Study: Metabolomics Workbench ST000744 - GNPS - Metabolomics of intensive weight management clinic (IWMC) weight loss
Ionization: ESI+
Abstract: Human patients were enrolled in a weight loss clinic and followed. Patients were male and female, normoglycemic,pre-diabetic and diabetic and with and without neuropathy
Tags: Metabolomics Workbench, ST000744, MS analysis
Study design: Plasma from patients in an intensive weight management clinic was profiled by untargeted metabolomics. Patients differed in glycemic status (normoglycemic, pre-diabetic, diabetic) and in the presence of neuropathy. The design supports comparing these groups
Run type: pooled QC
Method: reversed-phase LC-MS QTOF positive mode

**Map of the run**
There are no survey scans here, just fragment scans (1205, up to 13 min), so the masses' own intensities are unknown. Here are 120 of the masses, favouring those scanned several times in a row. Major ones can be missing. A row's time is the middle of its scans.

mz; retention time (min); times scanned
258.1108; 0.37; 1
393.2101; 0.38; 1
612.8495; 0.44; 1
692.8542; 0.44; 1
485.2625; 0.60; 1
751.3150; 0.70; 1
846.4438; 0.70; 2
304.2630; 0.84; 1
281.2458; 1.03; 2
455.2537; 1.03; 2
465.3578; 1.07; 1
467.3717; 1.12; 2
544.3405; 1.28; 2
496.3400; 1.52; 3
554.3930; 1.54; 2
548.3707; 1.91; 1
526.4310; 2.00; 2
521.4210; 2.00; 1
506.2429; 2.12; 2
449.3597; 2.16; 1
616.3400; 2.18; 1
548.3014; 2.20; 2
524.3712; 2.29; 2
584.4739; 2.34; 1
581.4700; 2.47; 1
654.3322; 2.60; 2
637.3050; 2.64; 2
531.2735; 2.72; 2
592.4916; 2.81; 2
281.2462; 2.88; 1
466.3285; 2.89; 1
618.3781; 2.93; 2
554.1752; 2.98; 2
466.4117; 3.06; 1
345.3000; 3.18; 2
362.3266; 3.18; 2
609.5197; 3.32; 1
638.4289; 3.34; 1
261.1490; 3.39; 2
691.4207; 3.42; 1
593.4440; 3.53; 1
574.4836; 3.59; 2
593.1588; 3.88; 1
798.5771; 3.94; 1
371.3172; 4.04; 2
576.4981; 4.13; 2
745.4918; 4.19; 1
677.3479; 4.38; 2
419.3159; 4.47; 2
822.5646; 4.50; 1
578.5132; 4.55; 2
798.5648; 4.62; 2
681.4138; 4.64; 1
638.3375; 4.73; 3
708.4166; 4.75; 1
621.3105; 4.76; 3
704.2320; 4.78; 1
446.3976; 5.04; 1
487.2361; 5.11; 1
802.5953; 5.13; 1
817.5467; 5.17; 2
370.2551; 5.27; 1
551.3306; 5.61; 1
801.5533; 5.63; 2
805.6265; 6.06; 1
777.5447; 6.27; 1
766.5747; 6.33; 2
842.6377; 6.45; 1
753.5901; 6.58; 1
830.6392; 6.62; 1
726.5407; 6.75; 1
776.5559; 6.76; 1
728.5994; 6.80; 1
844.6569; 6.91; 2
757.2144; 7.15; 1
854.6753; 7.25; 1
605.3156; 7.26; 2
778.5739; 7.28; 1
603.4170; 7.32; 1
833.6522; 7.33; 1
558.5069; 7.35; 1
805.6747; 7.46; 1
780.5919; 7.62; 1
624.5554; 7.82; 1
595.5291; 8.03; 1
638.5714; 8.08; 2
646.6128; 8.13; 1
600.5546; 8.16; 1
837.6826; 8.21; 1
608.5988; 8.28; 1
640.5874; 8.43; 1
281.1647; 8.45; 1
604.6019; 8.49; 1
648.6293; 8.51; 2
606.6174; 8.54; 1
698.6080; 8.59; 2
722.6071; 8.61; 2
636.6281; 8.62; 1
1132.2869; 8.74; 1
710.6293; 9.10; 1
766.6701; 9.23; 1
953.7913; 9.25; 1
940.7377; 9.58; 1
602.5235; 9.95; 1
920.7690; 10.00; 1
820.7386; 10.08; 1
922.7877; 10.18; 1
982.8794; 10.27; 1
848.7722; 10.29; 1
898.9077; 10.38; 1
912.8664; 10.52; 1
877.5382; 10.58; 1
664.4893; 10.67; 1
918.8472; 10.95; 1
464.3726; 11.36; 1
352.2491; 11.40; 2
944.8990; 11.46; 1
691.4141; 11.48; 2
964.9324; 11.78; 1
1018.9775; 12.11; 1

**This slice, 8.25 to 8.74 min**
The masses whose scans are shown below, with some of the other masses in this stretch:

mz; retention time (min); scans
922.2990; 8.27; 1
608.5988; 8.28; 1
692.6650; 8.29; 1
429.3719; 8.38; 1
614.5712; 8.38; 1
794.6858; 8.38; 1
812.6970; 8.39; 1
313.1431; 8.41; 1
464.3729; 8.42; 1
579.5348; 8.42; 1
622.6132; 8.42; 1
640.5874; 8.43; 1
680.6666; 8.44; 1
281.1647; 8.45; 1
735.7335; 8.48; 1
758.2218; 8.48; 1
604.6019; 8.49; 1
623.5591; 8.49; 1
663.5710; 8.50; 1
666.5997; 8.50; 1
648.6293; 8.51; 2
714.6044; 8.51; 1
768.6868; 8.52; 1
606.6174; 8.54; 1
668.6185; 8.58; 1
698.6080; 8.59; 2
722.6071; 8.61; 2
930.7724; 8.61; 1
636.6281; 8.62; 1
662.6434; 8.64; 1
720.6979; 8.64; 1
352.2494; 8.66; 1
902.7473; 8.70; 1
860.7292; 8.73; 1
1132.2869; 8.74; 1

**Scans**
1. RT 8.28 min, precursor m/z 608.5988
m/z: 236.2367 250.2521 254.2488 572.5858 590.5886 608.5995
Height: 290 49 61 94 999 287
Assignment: Tentatively the lipid Cer 39:1;O2 (C39H77NO3, [M+H]+).
Fragment ions:
  236.2367 C16H30N+
  250.2521 C17H32N+
  254.2488 C16H32NO+
  590.5886 C39H76NO2+
  608.5995 C39H78NO3+ precursor

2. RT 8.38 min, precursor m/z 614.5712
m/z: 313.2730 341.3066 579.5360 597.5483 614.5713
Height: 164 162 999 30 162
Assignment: Ion formula probably C37H76NO5+.
Fragment ions:
  313.2730 C19H37O3+
  341.3066 C21H41O3+
  579.5360 C37H71O4+
  614.5713 C37H76NO5+ precursor

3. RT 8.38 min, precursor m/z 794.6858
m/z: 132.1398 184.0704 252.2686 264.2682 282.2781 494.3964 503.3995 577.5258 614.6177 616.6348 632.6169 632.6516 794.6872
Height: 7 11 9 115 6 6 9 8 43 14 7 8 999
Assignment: C48H92NO7+; most likely C48H93NO8 as [M+H-H2O]+. No structure assigned. Likely class: Sphingolipids.
Fragment ions:
  252.2686 C17H34N+
  264.2682 C18H34N+
  282.2781 C18H36NO+
  616.6348 C42H82NO+
  632.6169 C45H78N+
  794.6872 C48H92NO7+ precursor

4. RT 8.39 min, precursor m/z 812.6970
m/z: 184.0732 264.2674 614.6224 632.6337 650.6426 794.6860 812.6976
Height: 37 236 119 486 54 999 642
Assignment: Comes out with scan 3, and together they fit one molecule, C48H93NO8, as [M+H-H2O]+ there and [M+H]+ here. That would make the ion C48H94NO8+.
Fragment ions:
  264.2674 C18H34N+
  614.6224 C42H80NO+
  632.6337 C42H82NO2+
  650.6426 C42H84NO3+
  794.6860 C48H92NO7+
  812.6976 C48H94NO8+ precursor

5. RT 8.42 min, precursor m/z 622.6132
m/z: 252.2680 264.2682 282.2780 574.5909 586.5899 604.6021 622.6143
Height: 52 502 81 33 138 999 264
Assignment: Lipid: Cer 18:1;O2/22:0 (C40H79NO3, [M+H]+).
Fragment ions:
  252.2680 C17H34N+
  264.2682 C18H34N+
  282.2780 C18H36NO+
  586.5899 C40H76NO+
  604.6021 C40H78NO2+
  622.6143 C40H80NO3+ precursor

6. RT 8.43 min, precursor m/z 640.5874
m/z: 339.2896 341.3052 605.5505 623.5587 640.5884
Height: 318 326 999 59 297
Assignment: The fragments point to diacylglycerol: DG 18:0_18:1, C39H74O5, [M+NH4]+.
Fragment ions:
  339.2896 C21H39O3+
  341.3052 C21H41O3+
  605.5505 C39H73O4+
  623.5587 C39H75O5+
  640.5884 C39H78NO5+ precursor

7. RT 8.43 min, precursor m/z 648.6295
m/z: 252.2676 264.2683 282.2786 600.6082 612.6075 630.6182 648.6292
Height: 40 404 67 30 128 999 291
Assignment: Fragments are those of a ceramide. Mass fits Cer 18:1;O2/24:1, C42H81NO3, as [M+H]+.
Fragment ions:
  252.2676 C17H34N+
  264.2683 C18H34N+
  282.2786 C18H36NO+
  612.6075 C42H78NO+
  630.6182 C42H80NO2+
  648.6292 C42H82NO3+ precursor

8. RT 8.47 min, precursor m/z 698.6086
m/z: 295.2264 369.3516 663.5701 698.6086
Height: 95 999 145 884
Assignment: C45H80NO4+; most likely C45H76O4 as [M+NH4]+. No structure assigned. Likely class: Steroids and steroid derivatives.
Fragment ions:
  295.2264 C18H31O3+
  369.3516 C27H45+
  663.5701 C45H75O3+
  698.6086 C45H80NO4+ precursor

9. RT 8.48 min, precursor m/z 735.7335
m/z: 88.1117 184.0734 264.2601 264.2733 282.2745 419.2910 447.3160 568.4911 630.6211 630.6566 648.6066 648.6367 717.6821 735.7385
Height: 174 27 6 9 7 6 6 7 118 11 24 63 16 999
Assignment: Small ions: 88.1117 C5H14N+. Formula candidates: C47H95N2O3+ 0.23. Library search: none.

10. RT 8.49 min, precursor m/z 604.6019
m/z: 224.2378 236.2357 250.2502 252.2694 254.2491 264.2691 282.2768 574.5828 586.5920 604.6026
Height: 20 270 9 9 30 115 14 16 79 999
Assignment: Elutes with scan 5, and together they fit one molecule, C40H79NO3, as [M+H]+ there and [M+H-H2O]+ here. So this ion is probably C40H78NO2+.
Fragment ions:
  224.2378 C15H30N+
  236.2357 C16H30N+
  254.2491 C16H32NO+
  264.2691 C18H34N+
  282.2768 C18H36NO+
  586.5920 C40H76NO+
  604.6026 C40H78NO2+ precursor

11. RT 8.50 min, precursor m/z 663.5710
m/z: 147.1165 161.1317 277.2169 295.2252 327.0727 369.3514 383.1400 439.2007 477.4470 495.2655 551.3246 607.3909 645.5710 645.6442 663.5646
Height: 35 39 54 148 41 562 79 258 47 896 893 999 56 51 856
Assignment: C45H75O3+; most likely C45H74O3 as [M+H]+. No structure assigned.

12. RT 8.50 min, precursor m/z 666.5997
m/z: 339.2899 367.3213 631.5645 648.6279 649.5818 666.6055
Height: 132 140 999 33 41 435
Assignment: C41H80NO5+; most likely C41H76O5 as [M+NH4]+. No structure assigned. Likely class: Glycerolipids.
Fragment ions:
  339.2899 C21H39O3+
  367.3213 C23H43O3+
  631.5645 C41H75O4+
  666.6055 C41H80NO5+ precursor

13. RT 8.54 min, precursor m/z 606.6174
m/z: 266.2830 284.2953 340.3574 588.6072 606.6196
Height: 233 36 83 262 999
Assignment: Ion formula C40H80NO2+; adduct and structure open. Likely class: Sphingolipids.
Fragment ions:
  266.2830 C18H36N+
  284.2953 C18H38NO+
  340.3574 C22H46NO+
  588.6072 C40H78NO+
  606.6196 C40H80NO2+ precursor
Possible structures for C40H79NO2 [M+H]+ (probability):
  N-[(E,2S,3R)-3-hydroxyoctadec-4-en-2-yl]docosanamide, CCCCCCCCCCCCCC=CC(O)C(C)NC(=O)CCCCCCCCCCCCCCCCCCCCC, p=43%
  CCCCCCCCCCCCCC=CC(O)CCNC(=O)CCCCCCCCCCCCCCCCCCCCC (in silico), p=3%
  CCCCCCCCCCCCCC=CCC(CO)NC(=O)CCCCCCCCCCCCCCCCCCCCC (in silico), p=3%
  not listed, p=51%

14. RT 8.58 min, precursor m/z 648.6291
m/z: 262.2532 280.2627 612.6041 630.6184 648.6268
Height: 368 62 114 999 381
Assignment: C42H82NO3+; most likely C42H81NO3 as [M+H]+. No structure assigned. Likely class: Sphingolipids.
Fragment ions:
  262.2532 C18H32N+
  280.2627 C18H34NO+
  612.6041 C42H78NO+
  630.6184 C42H80NO2+
  648.6268 C42H82NO3+ precursor

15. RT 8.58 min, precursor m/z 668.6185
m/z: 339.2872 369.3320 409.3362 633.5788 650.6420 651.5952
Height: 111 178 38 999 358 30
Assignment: C41H82NO5+; most likely C41H78O5 as [M+NH4]+. No structure assigned. Likely class: Glycerolipids. This scan alone may not settle the call.
Fragment ions:
  339.2872 C21H39O3+
  633.5788 C41H77O4+

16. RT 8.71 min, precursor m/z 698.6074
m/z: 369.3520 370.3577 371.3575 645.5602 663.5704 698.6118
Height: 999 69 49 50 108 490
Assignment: C45H80NO4+; most likely C45H76O4 as [M+NH4]+. No structure assigned. Likely class: Steroids and steroid derivatives.
Fragment ions:
  369.3520 C27H45+
  645.5602 C45H73O2+
  663.5704 C45H75O3+
  698.6118 C45H80NO4+ precursor

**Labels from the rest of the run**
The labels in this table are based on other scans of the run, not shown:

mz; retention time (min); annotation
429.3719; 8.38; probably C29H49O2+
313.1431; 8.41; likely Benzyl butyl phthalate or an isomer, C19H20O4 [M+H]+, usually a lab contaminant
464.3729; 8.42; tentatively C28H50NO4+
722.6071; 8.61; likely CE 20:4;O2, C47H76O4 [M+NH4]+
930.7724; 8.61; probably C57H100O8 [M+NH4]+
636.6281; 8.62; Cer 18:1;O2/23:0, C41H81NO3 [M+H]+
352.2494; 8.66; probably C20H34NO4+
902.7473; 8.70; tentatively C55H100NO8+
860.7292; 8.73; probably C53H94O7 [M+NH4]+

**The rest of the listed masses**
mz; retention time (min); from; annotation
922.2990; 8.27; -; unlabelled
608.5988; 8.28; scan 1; tentatively Cer 39:1;O2, C39H77NO3 [M+H]+
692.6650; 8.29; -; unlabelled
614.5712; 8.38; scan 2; tentatively C37H76NO5+
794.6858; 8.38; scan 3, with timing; probably [M+H-H2O]+ of the molecule that gives 812.6970 (C48H93NO8)
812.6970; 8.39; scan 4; probably C48H93NO8 [M+H]+
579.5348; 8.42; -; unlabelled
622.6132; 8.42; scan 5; Cer 18:1;O2/22:0, C40H79NO3 [M+H]+
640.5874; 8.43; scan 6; DG 18:0_18:1, C39H74O5 [M+NH4]+
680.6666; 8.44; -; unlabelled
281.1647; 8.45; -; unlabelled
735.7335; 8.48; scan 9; unlabelled
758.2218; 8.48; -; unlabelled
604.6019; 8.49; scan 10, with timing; probably [M+H-H2O]+ of the molecule that gives 622.6132 (Cer 18:1;O2/22:0)
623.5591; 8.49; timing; probably [M+H]+ of the molecule that gives 640.5874 (DG 18:0_18:1)
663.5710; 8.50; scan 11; probably C45H74O3 [M+H]+
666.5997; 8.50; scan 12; probably C41H76O5 [M+NH4]+
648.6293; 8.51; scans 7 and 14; Cer 18:1;O2/24:1, C42H81NO3 [M+H]+
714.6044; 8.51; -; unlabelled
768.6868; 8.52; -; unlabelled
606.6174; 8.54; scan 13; C40H80NO2+
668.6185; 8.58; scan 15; probably C41H78O5 [M+NH4]+
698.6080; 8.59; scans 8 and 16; probably C45H76O4 [M+NH4]+
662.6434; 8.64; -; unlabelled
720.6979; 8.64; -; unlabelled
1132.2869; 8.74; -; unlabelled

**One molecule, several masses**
- At 8.39 min, 2 masses probably come from one molecule, C48H93NO8: 812.6970 [M+H]+ and 794.6858 [M+H-H2O]+.
- At 8.42 min, 2 masses probably come from one molecule, Cer 18:1;O2/22:0 (C40H79NO3): 622.6132 [M+H]+ and 604.6019 [M+H-H2O]+.
- At 8.43 min, 2 masses probably come from one molecule, DG 18:0_18:1 (C39H74O5): 640.5874 [M+NH4]+ and 623.5591 [M+H]+.